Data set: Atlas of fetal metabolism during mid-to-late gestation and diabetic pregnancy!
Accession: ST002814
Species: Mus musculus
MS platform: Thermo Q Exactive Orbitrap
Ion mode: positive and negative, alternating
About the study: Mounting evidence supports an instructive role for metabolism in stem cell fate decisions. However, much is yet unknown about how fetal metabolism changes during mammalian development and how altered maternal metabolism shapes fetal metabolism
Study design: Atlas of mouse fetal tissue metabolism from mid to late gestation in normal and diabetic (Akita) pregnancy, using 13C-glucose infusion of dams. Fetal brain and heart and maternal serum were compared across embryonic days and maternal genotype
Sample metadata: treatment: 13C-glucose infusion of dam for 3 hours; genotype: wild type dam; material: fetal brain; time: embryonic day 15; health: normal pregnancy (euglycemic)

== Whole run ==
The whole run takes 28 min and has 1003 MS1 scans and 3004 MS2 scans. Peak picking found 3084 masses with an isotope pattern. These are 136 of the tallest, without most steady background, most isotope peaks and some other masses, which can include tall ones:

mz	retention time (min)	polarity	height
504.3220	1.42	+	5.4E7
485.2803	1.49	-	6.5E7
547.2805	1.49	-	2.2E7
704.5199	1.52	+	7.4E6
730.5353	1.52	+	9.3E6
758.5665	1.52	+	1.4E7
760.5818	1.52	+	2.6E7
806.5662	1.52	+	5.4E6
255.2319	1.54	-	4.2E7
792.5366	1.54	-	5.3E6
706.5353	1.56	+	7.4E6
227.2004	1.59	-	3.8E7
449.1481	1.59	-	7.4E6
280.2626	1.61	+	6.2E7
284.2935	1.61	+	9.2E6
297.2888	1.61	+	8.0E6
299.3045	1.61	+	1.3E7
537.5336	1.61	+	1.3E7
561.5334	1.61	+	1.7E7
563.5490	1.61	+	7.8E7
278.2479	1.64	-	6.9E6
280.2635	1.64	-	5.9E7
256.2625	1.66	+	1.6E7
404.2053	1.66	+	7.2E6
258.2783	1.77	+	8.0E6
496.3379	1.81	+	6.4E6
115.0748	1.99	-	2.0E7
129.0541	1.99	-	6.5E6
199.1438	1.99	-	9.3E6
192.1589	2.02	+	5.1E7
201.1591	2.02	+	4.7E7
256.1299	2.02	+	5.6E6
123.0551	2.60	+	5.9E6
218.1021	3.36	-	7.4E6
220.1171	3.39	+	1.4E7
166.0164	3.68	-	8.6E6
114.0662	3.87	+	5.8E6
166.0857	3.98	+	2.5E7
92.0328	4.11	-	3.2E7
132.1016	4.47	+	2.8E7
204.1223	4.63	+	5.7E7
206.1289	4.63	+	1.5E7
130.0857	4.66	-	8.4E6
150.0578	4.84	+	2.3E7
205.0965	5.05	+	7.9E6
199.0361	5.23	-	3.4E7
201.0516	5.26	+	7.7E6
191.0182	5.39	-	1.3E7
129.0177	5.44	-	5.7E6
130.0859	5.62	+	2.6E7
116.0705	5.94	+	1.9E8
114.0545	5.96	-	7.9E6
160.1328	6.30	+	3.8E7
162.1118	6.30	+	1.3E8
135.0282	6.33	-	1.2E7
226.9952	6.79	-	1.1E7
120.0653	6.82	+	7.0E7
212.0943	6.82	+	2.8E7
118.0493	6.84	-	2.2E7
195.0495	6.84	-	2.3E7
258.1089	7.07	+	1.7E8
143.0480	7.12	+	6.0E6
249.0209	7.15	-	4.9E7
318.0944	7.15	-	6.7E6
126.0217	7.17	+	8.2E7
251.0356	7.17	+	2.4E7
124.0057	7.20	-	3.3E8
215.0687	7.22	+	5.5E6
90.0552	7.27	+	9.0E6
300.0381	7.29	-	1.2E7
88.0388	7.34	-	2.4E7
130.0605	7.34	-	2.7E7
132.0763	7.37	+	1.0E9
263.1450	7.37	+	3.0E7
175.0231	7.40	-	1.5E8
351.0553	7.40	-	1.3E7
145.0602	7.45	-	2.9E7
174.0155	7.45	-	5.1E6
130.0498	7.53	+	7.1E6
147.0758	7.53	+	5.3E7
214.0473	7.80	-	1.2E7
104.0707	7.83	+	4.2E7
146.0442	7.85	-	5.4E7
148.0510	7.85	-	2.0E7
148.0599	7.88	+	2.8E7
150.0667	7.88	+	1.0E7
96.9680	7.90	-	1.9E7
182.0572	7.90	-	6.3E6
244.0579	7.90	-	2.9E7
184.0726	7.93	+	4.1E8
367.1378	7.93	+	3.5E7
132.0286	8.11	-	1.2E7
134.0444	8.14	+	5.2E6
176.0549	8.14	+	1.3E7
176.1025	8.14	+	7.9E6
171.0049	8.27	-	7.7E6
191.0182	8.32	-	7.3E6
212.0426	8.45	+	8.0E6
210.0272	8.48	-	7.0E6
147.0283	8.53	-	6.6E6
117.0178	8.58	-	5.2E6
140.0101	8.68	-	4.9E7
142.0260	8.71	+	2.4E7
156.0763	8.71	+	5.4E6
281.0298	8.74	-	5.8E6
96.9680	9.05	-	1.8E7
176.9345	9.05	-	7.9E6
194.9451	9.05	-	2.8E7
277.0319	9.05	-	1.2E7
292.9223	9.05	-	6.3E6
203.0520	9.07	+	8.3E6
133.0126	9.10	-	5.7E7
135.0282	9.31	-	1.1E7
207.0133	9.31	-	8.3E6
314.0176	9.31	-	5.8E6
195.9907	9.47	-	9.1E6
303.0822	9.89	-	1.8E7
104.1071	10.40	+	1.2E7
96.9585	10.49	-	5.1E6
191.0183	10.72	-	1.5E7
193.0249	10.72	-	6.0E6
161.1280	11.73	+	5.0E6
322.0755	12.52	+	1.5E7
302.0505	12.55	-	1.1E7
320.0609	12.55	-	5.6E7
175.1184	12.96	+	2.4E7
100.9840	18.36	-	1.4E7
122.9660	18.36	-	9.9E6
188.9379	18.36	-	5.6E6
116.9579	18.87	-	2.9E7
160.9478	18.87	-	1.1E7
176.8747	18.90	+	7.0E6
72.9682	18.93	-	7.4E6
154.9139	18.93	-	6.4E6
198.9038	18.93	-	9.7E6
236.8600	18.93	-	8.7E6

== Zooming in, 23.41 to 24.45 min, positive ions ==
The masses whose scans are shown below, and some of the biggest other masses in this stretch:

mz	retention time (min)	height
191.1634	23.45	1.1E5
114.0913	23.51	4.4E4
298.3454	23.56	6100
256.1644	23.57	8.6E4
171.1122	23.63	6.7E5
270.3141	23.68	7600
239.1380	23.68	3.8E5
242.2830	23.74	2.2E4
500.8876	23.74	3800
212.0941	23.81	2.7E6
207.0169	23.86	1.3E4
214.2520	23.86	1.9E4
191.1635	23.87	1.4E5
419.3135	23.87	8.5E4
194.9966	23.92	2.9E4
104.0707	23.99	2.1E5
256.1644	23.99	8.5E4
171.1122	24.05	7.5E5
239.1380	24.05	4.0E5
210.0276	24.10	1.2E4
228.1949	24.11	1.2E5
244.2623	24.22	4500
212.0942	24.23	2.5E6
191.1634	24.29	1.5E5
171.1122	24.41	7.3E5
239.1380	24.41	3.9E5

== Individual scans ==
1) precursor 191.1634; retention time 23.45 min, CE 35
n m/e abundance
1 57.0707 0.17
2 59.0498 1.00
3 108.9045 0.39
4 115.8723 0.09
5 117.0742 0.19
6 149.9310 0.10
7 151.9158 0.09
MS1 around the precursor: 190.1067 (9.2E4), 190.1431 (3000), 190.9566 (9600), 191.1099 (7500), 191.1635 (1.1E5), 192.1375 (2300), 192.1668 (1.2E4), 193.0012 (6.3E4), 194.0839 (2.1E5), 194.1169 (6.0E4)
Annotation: Ion C10H23O3+, likely [M+H]+ of C10H22O3; structure open.
Structure candidates for C10H22O3 [M+H]+, most likely first:
  1-(1-butoxypropan-2-yloxy)propan-2-ol, CCCCOCC(C)OCC(C)O: 19%
  2-(2-butoxypropoxy)propan-1-ol, CCCCOC(C)COC(C)CO: 3%
  not listed: 78%
Annotated peaks:
  57.0707: C4H9+
  59.0498: C3H7O+

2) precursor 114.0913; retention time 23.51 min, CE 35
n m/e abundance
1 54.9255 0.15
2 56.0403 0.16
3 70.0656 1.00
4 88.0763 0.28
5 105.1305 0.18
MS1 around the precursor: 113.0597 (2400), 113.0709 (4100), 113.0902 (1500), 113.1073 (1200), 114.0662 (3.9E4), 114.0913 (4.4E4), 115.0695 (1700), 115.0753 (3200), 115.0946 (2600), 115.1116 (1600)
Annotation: The ion is C6H12NO+.
Structure candidates for C6H11NO [M+H]+, most likely first:
  2,4,5-trimethyl-2,5-dihydro-1,3-oxazole, CC1=NC(C)OC1C: 26%
  not listed: 74%
Annotated peaks:
  70.0656: C4H8N+ (loss of C2H4O)
  88.0763: C4H10NO+ (loss of C2H2)

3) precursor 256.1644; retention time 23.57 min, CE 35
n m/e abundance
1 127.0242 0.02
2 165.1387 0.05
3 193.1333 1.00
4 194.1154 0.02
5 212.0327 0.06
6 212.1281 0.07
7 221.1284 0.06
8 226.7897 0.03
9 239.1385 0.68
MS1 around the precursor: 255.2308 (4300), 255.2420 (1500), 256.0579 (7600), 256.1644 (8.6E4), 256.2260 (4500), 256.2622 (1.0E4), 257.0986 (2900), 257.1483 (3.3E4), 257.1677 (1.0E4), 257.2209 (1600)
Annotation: Ion C12H22N3O3+, likely [M+NH4]+ of C12H18N2O3; structure open.
Annotated peaks:
  165.1387: C10H17N2+ (loss of C2H5NO3)
  193.1333: C11H17N2O+ (loss of CH5NO2)
  212.1281: C11H18NO3+ (loss of CH4N2)
  221.1284: C12H17N2O2+ (loss of H2O + NH3)
  239.1385: C12H19N2O3+ (loss of NH3)

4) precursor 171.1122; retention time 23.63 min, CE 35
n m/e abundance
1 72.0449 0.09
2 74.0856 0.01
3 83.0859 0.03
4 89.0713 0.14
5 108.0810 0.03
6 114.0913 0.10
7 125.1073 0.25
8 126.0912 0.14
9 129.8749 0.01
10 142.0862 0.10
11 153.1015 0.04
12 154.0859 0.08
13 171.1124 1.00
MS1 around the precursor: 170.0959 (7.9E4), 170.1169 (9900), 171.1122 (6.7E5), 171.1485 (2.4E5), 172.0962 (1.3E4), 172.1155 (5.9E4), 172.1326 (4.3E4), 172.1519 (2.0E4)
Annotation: The ion is C8H15N2O2+.
Structure candidates for C8H14N2O2 [M+H]+, most likely first:
  1,5-diazecane-2,6-dione, O=C1CCCCNC(=O)CCN1: 10%
  not listed: 90%
Annotated peaks:
  72.0449: C3H6NO+ (loss of C5H9NO)
  83.0859: C6H11+ (loss of C2H4N2O2)
  89.0713: C3H9N2O+ (loss of C5H6O)
  108.0810: C7H10N+ (loss of CH5NO2)
  114.0913: C6H12NO+ (loss of C2H3NO)
  125.1073: C7H13N2+ (loss of CH2O2)
  126.0912: C7H12NO+ (loss of CH3NO)
  142.0862: C7H12NO2+ (loss of CH3N)
  153.1015: C8H13N2O+ (loss of H2O)
  154.0859: C8H12NO2+ (loss of NH3)
  171.1124: C8H15N2O2+ precursor

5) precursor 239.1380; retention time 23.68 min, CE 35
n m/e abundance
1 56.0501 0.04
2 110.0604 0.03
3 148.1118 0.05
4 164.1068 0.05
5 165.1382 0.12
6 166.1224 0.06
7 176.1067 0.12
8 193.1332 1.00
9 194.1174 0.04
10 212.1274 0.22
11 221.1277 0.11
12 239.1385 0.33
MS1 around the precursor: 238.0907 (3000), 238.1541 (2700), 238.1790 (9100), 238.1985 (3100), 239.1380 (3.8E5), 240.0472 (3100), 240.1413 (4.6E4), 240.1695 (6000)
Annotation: The ion is C12H19N2O3+. Likely class: Carboxylic acids and derivatives.
Structure candidates for C12H18N2O3 [M+H]+, most likely first:
  O=C(O)C1C2CNCC(C2)C2CCCC(=O)N21: 4%
  2-amino-6-(2-formyl-5-methylpyrrol-1-yl)hexanoic acid, Cc1ccc(C=O)n1CCCCC(N)C(=O)O (in silico): 4%
  O=C(O)C1CC2(CN1)CC1(CCCC1)NC2=O: 3%
  not listed: 89%
Annotated peaks:
  56.0501: C3H6N+
  148.1118: C10H14N+ (loss of C2H5NO3)
  164.1068: C10H14NO+ (loss of C2H5NO2)
  165.1382: C10H17N2+ (loss of C2H2O3)
  166.1224: C10H16NO+ (loss of C2H3NO2)
  176.1067: C11H14NO+ (loss of CH5NO2)
  193.1332: C11H17N2O+ (loss of CH2O2)
  212.1274: C11H18NO3+ (loss of HCN)
  221.1277: C12H17N2O2+ (loss of H2O)
  239.1385: C12H19N2O3+ precursor

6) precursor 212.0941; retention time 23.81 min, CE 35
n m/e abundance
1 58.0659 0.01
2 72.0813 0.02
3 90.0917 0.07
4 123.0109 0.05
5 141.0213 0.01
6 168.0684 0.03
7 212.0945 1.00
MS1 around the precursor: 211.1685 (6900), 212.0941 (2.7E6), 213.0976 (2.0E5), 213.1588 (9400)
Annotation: The ion is C7H18NO4S+. Likely class: Organic sulfonic acids and derivatives.
Annotated peaks:
  58.0659: C3H8N+
  72.0813: C4H10N+
  90.0917: C4H12NO+
  123.0109: C3H7O3S+ (loss of C4H11NO)
  141.0213: C3H9O4S+ (loss of C4H9N)
  168.0684: C5H14NO3S+ (loss of C2H4O)
  212.0945: C7H18NO4S+ precursor

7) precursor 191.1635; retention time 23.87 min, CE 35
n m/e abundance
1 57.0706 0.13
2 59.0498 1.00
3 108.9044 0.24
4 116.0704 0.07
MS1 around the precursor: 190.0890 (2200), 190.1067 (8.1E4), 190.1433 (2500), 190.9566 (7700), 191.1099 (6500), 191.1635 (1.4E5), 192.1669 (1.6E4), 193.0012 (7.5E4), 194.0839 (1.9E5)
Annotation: Ion C10H23O3+, likely [M+H]+ of C10H22O3; structure open. Likely class: Organooxygen compounds.
Structure candidates for C10H22O3 [M+H]+, most likely first:
  1-(1-butoxypropan-2-yloxy)propan-2-ol, CCCCOCC(C)OCC(C)O: 19%
  2-(2-butoxypropoxy)propan-1-ol, CCCCOC(C)COC(C)CO: 3%
  not listed: 78%
Annotated peaks:
  57.0706: C4H9+
  59.0498: C3H7O+

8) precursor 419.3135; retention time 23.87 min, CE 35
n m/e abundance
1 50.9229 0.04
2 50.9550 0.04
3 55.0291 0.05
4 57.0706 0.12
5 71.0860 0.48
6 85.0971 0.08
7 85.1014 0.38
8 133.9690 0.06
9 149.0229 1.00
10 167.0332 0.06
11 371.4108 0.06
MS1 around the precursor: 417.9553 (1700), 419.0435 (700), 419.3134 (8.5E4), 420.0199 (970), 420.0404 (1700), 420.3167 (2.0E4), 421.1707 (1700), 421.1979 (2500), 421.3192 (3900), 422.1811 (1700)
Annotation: The ion is C26H43O4+. Likely class: Benzene and substituted derivatives.
Annotated peaks:
  57.0706: C4H9+
  71.0860: C5H11+
  85.1014: C6H13+
  149.0229: C8H5O3+
  167.0332: C8H7O4+

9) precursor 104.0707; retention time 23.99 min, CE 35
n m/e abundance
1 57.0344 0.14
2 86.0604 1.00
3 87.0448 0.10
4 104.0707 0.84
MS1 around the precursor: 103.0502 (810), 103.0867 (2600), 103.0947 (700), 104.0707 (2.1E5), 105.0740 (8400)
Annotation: The ion is C4H10NO2+.
Structure candidates for C4H9NO2 [M+H]+, most likely first:
  HBA, CC(O)CC(N)=O: 6%
  amino(oxetan-3-yl)methanol, NC(O)C1COC1: 4%
  3-amino-2-hydroxybutanal, CC(N)C(O)C=O: 4%
  not listed: 86%
Annotated peaks:
  57.0344: C3H5O+ (loss of CH5NO)
  86.0604: C4H8NO+ (loss of H2O)
  87.0448: C4H7O2+ (loss of NH3)
  104.0707: C4H10NO2+ precursor

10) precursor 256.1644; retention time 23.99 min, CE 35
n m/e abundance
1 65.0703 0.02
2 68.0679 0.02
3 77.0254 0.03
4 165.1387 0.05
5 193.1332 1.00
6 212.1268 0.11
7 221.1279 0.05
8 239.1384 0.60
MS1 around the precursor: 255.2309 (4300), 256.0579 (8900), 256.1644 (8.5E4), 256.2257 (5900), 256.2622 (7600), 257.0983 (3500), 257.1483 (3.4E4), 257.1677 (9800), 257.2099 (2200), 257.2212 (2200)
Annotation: Ion C12H22N3O3+, likely [M+NH4]+ of C12H18N2O3; structure open.
Annotated peaks:
  165.1387: C10H17N2+ (loss of C2H5NO3)
  193.1332: C11H17N2O+ (loss of CH5NO2)
  212.1268: C11H18NO3+ (loss of CH4N2)
  221.1279: C12H17N2O2+ (loss of H2O + NH3)
  239.1384: C12H19N2O3+ (loss of NH3)

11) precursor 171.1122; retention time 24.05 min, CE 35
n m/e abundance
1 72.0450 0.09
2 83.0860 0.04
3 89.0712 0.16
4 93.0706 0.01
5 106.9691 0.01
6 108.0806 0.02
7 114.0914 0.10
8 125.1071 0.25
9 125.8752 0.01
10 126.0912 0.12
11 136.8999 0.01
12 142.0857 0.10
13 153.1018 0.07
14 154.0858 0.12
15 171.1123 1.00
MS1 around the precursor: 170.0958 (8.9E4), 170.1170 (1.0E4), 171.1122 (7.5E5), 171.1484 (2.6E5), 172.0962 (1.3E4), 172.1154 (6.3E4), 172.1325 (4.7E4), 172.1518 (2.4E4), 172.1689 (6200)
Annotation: The ion is C8H15N2O2+.
Structure candidates for C8H14N2O2 [M+H]+, most likely first:
  1,5-diazecane-2,6-dione, O=C1CCCCNC(=O)CCN1: 10%
  not listed: 90%
Annotated peaks:
  72.0450: C3H6NO+ (loss of C5H9NO)
  83.0860: C6H11+ (loss of C2H4N2O2)
  89.0712: C3H9N2O+ (loss of C5H6O)
  108.0806: C7H10N+ (loss of CH5NO2)
  114.0914: C6H12NO+ (loss of C2H3NO)
  125.1071: C7H13N2+ (loss of CH2O2)
  126.0912: C7H12NO+ (loss of CH3NO)
  142.0857: C7H12NO2+ (loss of CH3N)
  153.1018: C8H13N2O+ (loss of H2O)
  154.0858: C8H12NO2+ (loss of NH3)
  171.1123: C8H15N2O2+ precursor

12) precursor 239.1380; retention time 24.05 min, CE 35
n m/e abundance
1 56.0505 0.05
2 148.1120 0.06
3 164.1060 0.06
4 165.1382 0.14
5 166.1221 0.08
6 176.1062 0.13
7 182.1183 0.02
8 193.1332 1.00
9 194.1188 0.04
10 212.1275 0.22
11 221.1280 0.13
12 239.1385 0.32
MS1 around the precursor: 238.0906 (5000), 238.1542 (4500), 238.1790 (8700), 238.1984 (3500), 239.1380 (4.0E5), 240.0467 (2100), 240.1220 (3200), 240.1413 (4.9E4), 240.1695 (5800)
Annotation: The ion is C12H19N2O3+.
Annotated peaks:
  148.1120: C10H14N+ (loss of C2H5NO3)
  164.1060: C10H14NO+ (loss of C2H5NO2)
  165.1382: C10H17N2+ (loss of C2H2O3)
  166.1221: C10H16NO+ (loss of C2H3NO2)
  176.1062: C11H14NO+ (loss of CH5NO2)
  193.1332: C11H17N2O+ (loss of CH2O2)
  212.1275: C11H18NO3+ (loss of HCN)
  221.1280: C12H17N2O2+ (loss of H2O)
  239.1385: C12H19N2O3+ precursor

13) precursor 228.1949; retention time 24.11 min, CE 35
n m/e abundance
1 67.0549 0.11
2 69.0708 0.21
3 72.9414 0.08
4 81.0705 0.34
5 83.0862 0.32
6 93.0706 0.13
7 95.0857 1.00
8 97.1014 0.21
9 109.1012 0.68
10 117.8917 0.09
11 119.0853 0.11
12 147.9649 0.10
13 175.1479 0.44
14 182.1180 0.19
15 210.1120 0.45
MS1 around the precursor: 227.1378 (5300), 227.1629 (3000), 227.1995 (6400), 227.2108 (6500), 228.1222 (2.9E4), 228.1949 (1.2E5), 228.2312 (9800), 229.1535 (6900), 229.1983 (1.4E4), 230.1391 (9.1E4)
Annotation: The ion is C13H26NO2+.
Annotated peaks:
  67.0549: C5H7+
  69.0708: C5H9+
  81.0705: C6H9+
  83.0862: C6H11+
  93.0706: C7H9+
  95.0857: C7H11+
  97.1014: C7H13+
  109.1012: C8H13+
  119.0853: C9H11+
  175.1479: C13H19+ (loss of 2 H2O + NH3)

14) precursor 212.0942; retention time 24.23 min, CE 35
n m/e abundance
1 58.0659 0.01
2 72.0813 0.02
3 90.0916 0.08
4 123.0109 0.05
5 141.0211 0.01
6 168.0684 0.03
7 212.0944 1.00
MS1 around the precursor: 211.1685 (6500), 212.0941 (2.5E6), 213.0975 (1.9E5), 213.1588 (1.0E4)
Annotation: The ion is C7H18NO4S+. Likely class: Organic sulfonic acids and derivatives.
Annotated peaks:
  58.0659: C3H8N+
  72.0813: C4H10N+
  90.0916: C4H12NO+
  123.0109: C3H7O3S+ (loss of C4H11NO)
  141.0211: C3H9O4S+ (loss of C4H9N)
  168.0684: C5H14NO3S+ (loss of C2H4O)
  212.0944: C7H18NO4S+ precursor

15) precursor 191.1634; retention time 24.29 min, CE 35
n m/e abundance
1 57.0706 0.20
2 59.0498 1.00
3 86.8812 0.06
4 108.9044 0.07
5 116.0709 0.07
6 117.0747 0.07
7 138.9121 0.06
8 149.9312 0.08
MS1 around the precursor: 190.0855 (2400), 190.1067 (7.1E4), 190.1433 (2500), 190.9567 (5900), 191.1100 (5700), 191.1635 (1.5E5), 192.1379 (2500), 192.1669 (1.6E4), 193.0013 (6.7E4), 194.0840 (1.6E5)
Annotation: Ion C10H23O3+, likely [M+H]+ of C10H22O3; structure open. Likely class: Organooxygen compounds.
Structure candidates for C10H22O3 [M+H]+, most likely first:
  1-(1-butoxypropan-2-yloxy)propan-2-ol, CCCCOCC(C)OCC(C)O: 19%
  2-(2-butoxypropoxy)propan-1-ol, CCCCOC(C)COC(C)CO: 3%
  not listed: 78%
Annotated peaks:
  57.0706: C4H9+
  59.0498: C3H7O+

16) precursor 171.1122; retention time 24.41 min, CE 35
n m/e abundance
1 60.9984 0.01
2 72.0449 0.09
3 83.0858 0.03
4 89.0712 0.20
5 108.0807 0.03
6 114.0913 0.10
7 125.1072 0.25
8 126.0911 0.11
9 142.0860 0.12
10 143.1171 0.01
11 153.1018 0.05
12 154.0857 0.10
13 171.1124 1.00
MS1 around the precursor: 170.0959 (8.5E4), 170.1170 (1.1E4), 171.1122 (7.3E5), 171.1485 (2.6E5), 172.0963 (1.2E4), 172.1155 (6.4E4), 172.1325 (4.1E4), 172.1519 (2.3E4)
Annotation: The ion is C8H15N2O2+.
Structure candidates for C8H14N2O2 [M+H]+, most likely first:
  1,5-diazecane-2,6-dione, O=C1CCCCNC(=O)CCN1: 10%
  not listed: 90%
Annotated peaks:
  72.0449: C3H6NO+ (loss of C5H9NO)
  83.0858: C6H11+ (loss of C2H4N2O2)
  89.0712: C3H9N2O+ (loss of C5H6O)
  108.0807: C7H10N+ (loss of CH5NO2)
  114.0913: C6H12NO+ (loss of C2H3NO)
  125.1072: C7H13N2+ (loss of CH2O2)
  126.0911: C7H12NO+ (loss of CH3NO)
  142.0860: C7H12NO2+ (loss of CH3N)
  153.1018: C8H13N2O+ (loss of H2O)
  154.0857: C8H12NO2+ (loss of NH3)
  171.1124: C8H15N2O2+ precursor

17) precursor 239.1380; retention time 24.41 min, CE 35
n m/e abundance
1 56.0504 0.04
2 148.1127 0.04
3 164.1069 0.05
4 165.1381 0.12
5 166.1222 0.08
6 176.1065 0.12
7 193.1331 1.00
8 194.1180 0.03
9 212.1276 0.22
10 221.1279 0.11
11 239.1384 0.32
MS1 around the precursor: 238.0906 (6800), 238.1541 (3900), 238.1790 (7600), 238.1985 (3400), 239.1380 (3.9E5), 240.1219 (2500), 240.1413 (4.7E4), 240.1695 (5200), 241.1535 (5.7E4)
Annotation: The ion is C12H19N2O3+. Likely class: Carboxylic acids and derivatives.
Annotated peaks:
  148.1127: C10H14N+ (loss of C2H5NO3)
  164.1069: C10H14NO+ (loss of C2H5NO2)
  165.1381: C10H17N2+ (loss of C2H2O3)
  166.1222: C10H16NO+ (loss of C2H3NO2)
  176.1065: C11H14NO+ (loss of CH5NO2)
  193.1331: C11H17N2O+ (loss of CH2O2)
  212.1276: C11H18NO3+ (loss of HCN)
  221.1279: C12H17N2O2+ (loss of H2O)
  239.1384: C12H19N2O3+ precursor

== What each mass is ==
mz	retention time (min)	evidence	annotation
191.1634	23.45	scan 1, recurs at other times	probably C10H22O3 [M+H]+ (perhaps background, or a peak's tail)
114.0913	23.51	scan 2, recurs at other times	C6H12NO+ (perhaps background, or a peak's tail)
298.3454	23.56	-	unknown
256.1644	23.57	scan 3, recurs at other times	probably C12H18N2O3 [M+NH4]+ (perhaps background, or a peak's tail)
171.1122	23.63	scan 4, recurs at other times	C8H15N2O2+ (perhaps background, or a peak's tail)
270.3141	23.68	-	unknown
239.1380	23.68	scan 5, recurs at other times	C12H19N2O3+ (perhaps background, or a peak's tail)
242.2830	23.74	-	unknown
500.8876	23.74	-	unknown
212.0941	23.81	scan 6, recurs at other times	C7H18NO4S+ (perhaps background, or a peak's tail)
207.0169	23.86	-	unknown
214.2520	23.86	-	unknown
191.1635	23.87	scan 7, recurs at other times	probably C10H22O3 [M+H]+ (perhaps background, or a peak's tail)
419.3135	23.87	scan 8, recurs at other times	C26H43O4+ (perhaps background, or a peak's tail)
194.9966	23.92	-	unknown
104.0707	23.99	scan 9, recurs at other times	C4H10NO2+ (perhaps background, or a peak's tail)
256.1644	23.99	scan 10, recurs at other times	probably C12H18N2O3 [M+NH4]+ (perhaps background, or a peak's tail)
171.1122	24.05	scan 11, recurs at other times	C8H15N2O2+ (perhaps background, or a peak's tail)
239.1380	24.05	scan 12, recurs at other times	C12H19N2O3+ (perhaps background, or a peak's tail)
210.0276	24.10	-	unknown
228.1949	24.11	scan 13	C13H26NO2+
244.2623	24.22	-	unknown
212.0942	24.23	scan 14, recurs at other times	C7H18NO4S+ (perhaps background, or a peak's tail)
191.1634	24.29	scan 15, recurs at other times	probably C10H22O3 [M+H]+ (perhaps background, or a peak's tail)
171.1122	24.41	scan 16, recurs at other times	C8H15N2O2+ (perhaps background, or a peak's tail)
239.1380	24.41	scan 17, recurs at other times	C12H19N2O3+ (perhaps background, or a peak's tail)